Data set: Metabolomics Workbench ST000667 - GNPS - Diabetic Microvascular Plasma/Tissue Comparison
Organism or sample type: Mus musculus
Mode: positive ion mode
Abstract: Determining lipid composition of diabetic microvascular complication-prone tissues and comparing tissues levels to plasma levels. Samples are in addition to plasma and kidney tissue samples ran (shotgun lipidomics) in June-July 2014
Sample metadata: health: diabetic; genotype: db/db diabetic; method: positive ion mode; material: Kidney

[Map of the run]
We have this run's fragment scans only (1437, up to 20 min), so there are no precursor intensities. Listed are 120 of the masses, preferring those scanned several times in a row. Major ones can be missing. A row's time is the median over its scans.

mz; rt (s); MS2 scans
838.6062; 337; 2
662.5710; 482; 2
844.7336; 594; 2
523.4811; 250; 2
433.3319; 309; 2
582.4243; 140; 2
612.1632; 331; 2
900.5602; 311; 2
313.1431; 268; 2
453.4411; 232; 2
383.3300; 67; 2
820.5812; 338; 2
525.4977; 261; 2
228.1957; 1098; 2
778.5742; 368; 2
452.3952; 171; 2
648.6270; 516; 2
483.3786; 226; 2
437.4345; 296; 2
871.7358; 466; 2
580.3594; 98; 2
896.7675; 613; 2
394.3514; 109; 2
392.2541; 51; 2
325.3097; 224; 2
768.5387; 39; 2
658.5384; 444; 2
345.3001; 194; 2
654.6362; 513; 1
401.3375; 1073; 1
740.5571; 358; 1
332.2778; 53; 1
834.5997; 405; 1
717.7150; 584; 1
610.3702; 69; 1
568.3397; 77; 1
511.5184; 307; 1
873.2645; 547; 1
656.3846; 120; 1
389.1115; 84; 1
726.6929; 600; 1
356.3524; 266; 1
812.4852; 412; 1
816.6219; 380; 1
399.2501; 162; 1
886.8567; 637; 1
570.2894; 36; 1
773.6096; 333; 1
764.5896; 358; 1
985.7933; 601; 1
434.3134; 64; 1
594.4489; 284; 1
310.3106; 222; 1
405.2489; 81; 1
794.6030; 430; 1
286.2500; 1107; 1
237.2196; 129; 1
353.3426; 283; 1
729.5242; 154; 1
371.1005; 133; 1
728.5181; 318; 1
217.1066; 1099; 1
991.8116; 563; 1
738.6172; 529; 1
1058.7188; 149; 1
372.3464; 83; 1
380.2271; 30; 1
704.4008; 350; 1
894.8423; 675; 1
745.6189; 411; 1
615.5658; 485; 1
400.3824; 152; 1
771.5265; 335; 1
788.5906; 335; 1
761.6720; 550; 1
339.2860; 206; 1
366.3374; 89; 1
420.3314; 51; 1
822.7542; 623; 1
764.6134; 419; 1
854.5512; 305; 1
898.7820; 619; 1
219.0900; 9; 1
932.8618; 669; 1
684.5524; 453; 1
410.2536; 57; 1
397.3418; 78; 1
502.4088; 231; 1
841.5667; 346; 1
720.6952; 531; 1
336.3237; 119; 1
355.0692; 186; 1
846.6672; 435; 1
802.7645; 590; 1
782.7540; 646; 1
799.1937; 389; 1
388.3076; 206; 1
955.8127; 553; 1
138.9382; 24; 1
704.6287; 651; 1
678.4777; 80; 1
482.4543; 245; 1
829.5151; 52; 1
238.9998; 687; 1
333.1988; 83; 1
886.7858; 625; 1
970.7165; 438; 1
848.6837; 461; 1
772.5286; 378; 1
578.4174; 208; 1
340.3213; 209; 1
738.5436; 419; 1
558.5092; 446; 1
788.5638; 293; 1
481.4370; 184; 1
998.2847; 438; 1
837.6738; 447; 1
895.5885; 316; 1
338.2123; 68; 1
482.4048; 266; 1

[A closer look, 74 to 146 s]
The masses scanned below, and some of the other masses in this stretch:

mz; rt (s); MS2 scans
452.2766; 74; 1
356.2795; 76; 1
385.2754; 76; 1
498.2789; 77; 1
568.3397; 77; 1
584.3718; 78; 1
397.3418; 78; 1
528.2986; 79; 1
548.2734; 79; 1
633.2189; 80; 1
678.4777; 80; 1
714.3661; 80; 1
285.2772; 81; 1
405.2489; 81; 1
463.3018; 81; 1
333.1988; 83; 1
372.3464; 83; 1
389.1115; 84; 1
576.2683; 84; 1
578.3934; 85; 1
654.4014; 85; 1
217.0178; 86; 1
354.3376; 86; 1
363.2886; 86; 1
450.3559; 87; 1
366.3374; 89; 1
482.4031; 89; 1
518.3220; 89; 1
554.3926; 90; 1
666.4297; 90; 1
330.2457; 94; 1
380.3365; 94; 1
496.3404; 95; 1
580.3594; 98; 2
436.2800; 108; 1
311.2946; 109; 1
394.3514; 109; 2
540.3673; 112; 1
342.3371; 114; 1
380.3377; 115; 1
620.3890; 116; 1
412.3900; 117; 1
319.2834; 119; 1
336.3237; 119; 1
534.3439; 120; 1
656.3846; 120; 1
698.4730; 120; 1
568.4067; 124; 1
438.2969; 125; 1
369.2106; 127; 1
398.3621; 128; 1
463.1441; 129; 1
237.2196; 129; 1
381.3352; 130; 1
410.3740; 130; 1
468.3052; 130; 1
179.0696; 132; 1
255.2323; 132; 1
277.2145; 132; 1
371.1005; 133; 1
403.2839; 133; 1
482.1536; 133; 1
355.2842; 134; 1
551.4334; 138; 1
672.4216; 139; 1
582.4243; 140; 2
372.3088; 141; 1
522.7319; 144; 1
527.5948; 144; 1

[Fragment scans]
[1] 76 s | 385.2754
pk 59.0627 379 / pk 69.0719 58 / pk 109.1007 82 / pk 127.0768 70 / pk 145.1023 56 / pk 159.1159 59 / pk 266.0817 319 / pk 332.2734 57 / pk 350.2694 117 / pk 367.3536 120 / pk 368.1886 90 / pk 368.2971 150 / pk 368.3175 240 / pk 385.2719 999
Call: Small ions: 145.1023 C11H13+, 109.1007 C8H13+. No confident formula. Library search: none.

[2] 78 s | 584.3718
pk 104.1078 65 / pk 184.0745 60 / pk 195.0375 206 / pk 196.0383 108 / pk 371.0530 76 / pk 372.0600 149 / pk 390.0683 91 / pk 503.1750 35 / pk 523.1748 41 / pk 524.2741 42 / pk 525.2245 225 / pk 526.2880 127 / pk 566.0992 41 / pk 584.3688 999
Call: Small ions: 104.1078 C5H14NO+. Commonly read as 104.1078 (choline), though other structures fit. No confident formula. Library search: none.

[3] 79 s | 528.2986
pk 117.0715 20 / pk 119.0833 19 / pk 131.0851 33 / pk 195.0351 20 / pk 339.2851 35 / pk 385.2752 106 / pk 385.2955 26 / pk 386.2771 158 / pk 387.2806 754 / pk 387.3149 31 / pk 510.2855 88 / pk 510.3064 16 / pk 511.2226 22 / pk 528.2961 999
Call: Ion formula probably C27H45NO7P+. The selected precursor is its M+2 isotope peak.

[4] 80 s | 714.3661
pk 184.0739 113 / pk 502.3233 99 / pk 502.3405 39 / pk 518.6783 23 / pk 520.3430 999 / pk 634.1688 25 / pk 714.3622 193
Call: Formula candidates: C33H57NNaO14+, score 0.23; C35H56NO14+, score 0.12. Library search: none.

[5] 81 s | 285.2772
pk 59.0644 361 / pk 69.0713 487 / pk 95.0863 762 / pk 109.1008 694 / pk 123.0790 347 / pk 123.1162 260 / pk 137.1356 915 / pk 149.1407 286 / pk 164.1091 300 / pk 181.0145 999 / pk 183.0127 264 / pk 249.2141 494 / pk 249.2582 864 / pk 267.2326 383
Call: Precursor loses 2 H2O to 249.2582. No confident formula. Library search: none.

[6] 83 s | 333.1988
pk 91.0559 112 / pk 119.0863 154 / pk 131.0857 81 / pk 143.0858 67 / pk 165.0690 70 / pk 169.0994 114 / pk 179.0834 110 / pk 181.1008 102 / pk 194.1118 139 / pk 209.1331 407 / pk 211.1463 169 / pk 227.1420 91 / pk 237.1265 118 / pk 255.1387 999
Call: Small ions: 143.0858 C11H11+, 131.0857 C10H11+, 119.0863 C9H11+. No confident formula. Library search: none.

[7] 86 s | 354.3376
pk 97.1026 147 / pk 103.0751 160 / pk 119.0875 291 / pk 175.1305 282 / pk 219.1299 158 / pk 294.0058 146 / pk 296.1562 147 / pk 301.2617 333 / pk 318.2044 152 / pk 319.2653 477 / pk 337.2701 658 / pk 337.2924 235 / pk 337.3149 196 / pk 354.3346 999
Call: No confident formula. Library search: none.

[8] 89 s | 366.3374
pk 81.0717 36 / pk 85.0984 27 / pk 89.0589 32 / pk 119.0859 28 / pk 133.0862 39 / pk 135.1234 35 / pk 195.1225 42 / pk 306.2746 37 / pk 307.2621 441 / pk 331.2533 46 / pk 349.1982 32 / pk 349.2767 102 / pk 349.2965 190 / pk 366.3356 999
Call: C23H44NO2+; most likely C23H44NO2 as [M]+. No structure assigned.
Peaks:
119.0859: C9H11+
307.2621: C20H35O2+ (C3H9N lost)
366.3356: C23H44NO2+ (precursor)

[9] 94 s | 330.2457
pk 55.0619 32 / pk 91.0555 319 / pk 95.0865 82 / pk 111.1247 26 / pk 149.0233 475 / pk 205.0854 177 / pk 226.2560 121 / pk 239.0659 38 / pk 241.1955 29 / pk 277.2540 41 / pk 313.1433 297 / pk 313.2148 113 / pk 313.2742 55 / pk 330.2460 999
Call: Small ions: 95.0865 C7H11+. No confident formula. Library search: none.

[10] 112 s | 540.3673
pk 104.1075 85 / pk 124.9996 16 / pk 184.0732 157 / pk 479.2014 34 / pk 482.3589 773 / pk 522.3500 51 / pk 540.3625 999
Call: Ion formula probably C26H55NO8P+.
Peaks:
104.1075: C5H14NO+
184.0732: C5H15NO4P+
482.3589: C24H53NO6P+ (C2H2O2 lost)
540.3625: C26H55NO8P+ (precursor)

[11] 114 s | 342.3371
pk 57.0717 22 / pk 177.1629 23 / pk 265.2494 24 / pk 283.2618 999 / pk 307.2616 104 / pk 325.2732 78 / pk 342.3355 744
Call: Ion formula probably C21H44NO2+. This scan alone may not settle the call.
Peaks:
283.2618: C18H35O2+ (C3H9N lost)
342.3355: C21H44NO2+ (precursor)

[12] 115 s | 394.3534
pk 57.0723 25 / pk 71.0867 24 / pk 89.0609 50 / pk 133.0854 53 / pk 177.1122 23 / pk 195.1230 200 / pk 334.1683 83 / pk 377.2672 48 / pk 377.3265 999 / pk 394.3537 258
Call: C21H48NO5+; most likely C21H44O5 as [M+NH4]+. No structure assigned. Likely class: Organooxygen compounds.
Candidates for C21H44O5 [M+NH4]+, with the chance of each:
0.26 2-[2-[2-(2-tridecoxyethoxy)ethoxy]ethoxy]ethanol, CCCCCCCCCCCCCOCCOCCOCCOCCO
0.03 2-[2-[2-[2-(11-methyldodecoxy)ethoxy]ethoxy]ethoxy]ethanol, CC(C)CCCCCCCCCCOCCOCCOCCOCCO
0.71 none of these
Peaks:
195.1230: C8H19O5+
377.3265: C21H45O5+ (NH3 lost)
394.3537: C21H48NO5+ (precursor)

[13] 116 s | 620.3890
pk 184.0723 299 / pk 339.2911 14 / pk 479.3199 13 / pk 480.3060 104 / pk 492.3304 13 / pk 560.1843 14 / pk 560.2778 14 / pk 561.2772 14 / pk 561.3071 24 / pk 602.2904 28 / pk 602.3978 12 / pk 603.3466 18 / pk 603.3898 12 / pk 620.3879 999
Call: Ion formula probably C31H59NO9P+.
Peaks:
184.0723: C5H15NO4P+
339.2911: C21H39O3+
480.3060: C23H47NO7P+
492.3304: C28H46NO6+
620.3879: C31H59NO9P+ (precursor)

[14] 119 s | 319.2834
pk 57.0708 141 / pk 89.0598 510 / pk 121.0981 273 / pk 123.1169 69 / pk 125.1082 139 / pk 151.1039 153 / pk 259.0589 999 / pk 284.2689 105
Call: The ion is C18H39O4+. This scan alone may not settle the call.

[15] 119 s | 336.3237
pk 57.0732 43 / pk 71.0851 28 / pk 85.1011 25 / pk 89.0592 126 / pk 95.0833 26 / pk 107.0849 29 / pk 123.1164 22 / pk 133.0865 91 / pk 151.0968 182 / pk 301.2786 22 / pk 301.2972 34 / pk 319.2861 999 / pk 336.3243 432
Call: Ion formula probably C22H42NO+. This scan alone may not settle the call.

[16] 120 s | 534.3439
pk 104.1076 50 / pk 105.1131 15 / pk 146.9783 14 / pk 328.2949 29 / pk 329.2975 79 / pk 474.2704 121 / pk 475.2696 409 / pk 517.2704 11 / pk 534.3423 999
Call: Precursor loses C3H9N to 475.2696. Small ions: 104.1076 C5H14NO+. No confident formula. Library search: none.

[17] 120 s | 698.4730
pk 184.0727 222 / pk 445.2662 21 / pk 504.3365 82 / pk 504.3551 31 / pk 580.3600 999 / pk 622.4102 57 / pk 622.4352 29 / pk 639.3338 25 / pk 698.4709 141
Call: Ion formula probably C38H69NO8P+. Much of the strong signal is not assigned to this ion.

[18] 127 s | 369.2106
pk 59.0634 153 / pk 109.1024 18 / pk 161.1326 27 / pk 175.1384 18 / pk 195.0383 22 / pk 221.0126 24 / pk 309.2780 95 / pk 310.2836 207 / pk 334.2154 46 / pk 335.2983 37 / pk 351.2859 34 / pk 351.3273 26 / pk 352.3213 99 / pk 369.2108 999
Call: Small ions: 161.1326 C12H17+, 109.1024 C8H13+. No confident formula. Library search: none.

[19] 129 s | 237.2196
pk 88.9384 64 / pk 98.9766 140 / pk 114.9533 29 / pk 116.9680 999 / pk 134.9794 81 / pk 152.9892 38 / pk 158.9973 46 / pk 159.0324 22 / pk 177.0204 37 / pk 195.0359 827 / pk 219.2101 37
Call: Ion formula probably C16H29O+. This ion alone may not settle the call. Much of the strong signal is not assigned to this ion.

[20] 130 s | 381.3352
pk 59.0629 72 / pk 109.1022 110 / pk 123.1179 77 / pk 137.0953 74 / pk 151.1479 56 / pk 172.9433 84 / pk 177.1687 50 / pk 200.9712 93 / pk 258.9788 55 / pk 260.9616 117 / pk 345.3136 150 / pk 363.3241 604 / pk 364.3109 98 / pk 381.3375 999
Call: Ion formula probably C24H45O3+.
Candidates for C24H44O3 [M+H]+, with the chance of each:
0.10 CC(=CCCC(C)(O)CCC(O)C(C)CO)CCC1=C(C)CCCC1(C)C
0.04 CCCC(O)CCC(C)(O)CCC=C(C)CC(O)C1=C(C)CCCC1(C)C (in silico)
0.86 none of these
Peaks:
109.1022: C8H13+
123.1179: C9H15+
137.0953: C9H13O+
151.1479: C11H19+
345.3136: C24H41O+ (2 H2O lost)
363.3241: C24H43O2+ (H2O lost)
381.3375: C24H45O3+ (precursor)

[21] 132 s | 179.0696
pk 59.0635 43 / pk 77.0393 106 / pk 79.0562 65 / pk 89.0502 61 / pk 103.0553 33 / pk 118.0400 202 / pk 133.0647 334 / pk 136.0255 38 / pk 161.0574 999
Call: The ion is C10H11O3+. This ion alone may not settle the call.

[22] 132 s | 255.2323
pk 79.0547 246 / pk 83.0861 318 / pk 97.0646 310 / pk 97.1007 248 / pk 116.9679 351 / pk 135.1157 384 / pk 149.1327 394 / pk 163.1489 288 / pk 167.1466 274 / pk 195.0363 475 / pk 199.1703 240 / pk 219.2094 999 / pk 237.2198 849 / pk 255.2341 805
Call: The ion is C16H31O2+.

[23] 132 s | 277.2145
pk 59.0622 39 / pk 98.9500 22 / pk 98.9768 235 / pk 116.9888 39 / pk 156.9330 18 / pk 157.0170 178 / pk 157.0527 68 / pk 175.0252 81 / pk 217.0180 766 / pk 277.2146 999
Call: The ion is C16H30NaO2+. This ion alone may not settle the call. Much of the strong signal is not assigned to this ion.

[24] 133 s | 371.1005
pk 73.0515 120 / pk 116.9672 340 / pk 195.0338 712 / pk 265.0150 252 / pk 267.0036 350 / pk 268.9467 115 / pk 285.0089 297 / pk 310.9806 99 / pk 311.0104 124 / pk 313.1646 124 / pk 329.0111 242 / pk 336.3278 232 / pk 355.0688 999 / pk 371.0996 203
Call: Reads as siloxane background ion.

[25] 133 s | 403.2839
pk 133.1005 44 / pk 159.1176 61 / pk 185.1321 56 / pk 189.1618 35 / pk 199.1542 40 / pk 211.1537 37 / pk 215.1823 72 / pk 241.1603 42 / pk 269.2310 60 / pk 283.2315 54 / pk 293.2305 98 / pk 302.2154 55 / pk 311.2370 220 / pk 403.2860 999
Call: The ion is C25H39O4+.

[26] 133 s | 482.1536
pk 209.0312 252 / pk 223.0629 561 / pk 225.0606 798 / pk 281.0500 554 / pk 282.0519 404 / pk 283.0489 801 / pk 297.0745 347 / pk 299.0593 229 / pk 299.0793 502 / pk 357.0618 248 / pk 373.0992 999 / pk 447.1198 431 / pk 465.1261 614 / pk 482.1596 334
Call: Precursor loses NH3 to 465.1261, H2O + NH3 to 447.1198. No confident formula. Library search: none.

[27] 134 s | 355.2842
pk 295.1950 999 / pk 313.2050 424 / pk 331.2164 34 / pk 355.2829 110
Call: The ion is C21H39O4+. This scan alone may not settle the call. Much of the strong signal is not assigned to this ion.

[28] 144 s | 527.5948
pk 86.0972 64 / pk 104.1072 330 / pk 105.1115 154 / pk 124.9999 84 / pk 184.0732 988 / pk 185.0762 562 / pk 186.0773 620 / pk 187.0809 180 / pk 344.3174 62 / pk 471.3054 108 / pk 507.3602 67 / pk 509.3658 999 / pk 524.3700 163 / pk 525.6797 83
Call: Small ions: 104.1072 C5H14NO+, 86.0972 C5H12N+. Commonly read as 104.1072 (choline), though other structures fit. No confident formula. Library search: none.

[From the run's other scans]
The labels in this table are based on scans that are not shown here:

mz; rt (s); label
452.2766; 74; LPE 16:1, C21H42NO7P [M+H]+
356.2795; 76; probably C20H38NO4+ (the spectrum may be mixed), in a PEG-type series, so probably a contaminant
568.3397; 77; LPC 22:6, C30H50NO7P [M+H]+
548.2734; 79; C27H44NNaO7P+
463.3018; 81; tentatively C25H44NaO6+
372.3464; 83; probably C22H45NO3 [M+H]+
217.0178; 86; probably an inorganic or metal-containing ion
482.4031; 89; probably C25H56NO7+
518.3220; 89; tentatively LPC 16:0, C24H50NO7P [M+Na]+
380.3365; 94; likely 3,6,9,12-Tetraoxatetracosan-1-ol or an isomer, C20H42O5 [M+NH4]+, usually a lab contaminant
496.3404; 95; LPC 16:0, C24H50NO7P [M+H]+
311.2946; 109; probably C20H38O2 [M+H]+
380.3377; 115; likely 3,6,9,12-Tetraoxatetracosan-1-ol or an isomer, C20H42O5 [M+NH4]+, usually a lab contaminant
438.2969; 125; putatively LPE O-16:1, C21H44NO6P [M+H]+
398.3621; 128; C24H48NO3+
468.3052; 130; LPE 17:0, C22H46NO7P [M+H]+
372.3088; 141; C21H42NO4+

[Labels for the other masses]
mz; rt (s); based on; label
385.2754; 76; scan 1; unknown
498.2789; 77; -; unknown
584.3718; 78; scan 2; unknown
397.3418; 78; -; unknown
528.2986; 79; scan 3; perhaps an isotope peak of C27H45NO7P+
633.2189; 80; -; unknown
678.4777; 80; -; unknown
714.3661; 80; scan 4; unknown
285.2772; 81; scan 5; unknown
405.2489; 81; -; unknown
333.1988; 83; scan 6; unknown
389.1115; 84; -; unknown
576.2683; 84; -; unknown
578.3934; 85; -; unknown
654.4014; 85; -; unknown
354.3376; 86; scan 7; unknown
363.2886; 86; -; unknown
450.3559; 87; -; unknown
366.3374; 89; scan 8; probably C23H44NO2 [M]+
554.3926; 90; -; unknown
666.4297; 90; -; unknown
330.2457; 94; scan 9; unknown
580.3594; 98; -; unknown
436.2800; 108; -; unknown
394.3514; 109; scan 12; probably C21H44O5 [M+NH4]+
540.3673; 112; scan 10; tentatively C26H55NO8P+
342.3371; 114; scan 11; tentatively C21H44NO2+
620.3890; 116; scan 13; tentatively C31H59NO9P+
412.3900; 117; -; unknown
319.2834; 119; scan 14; probably C18H39O4+
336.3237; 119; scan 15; tentatively C22H42NO+
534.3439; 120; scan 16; unknown
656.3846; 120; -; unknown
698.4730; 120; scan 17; tentatively C38H69NO8P+ (the spectrum may be mixed)
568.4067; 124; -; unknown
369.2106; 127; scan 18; unknown
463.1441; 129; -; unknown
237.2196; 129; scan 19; tentatively C16H29O+ (the spectrum may be mixed)
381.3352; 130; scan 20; tentatively C24H45O3+
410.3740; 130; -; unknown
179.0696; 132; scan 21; probably C10H11O3+
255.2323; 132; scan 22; probably C16H31O2+
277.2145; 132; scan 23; probably C16H30NaO2+ (the spectrum may be mixed)
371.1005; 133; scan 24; probably a siloxane background ion
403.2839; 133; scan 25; probably C25H39O4+
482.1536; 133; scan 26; unknown
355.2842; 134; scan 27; probably C21H39O4+ (the spectrum may be mixed)
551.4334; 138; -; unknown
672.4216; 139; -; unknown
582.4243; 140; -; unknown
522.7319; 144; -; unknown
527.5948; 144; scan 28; unknown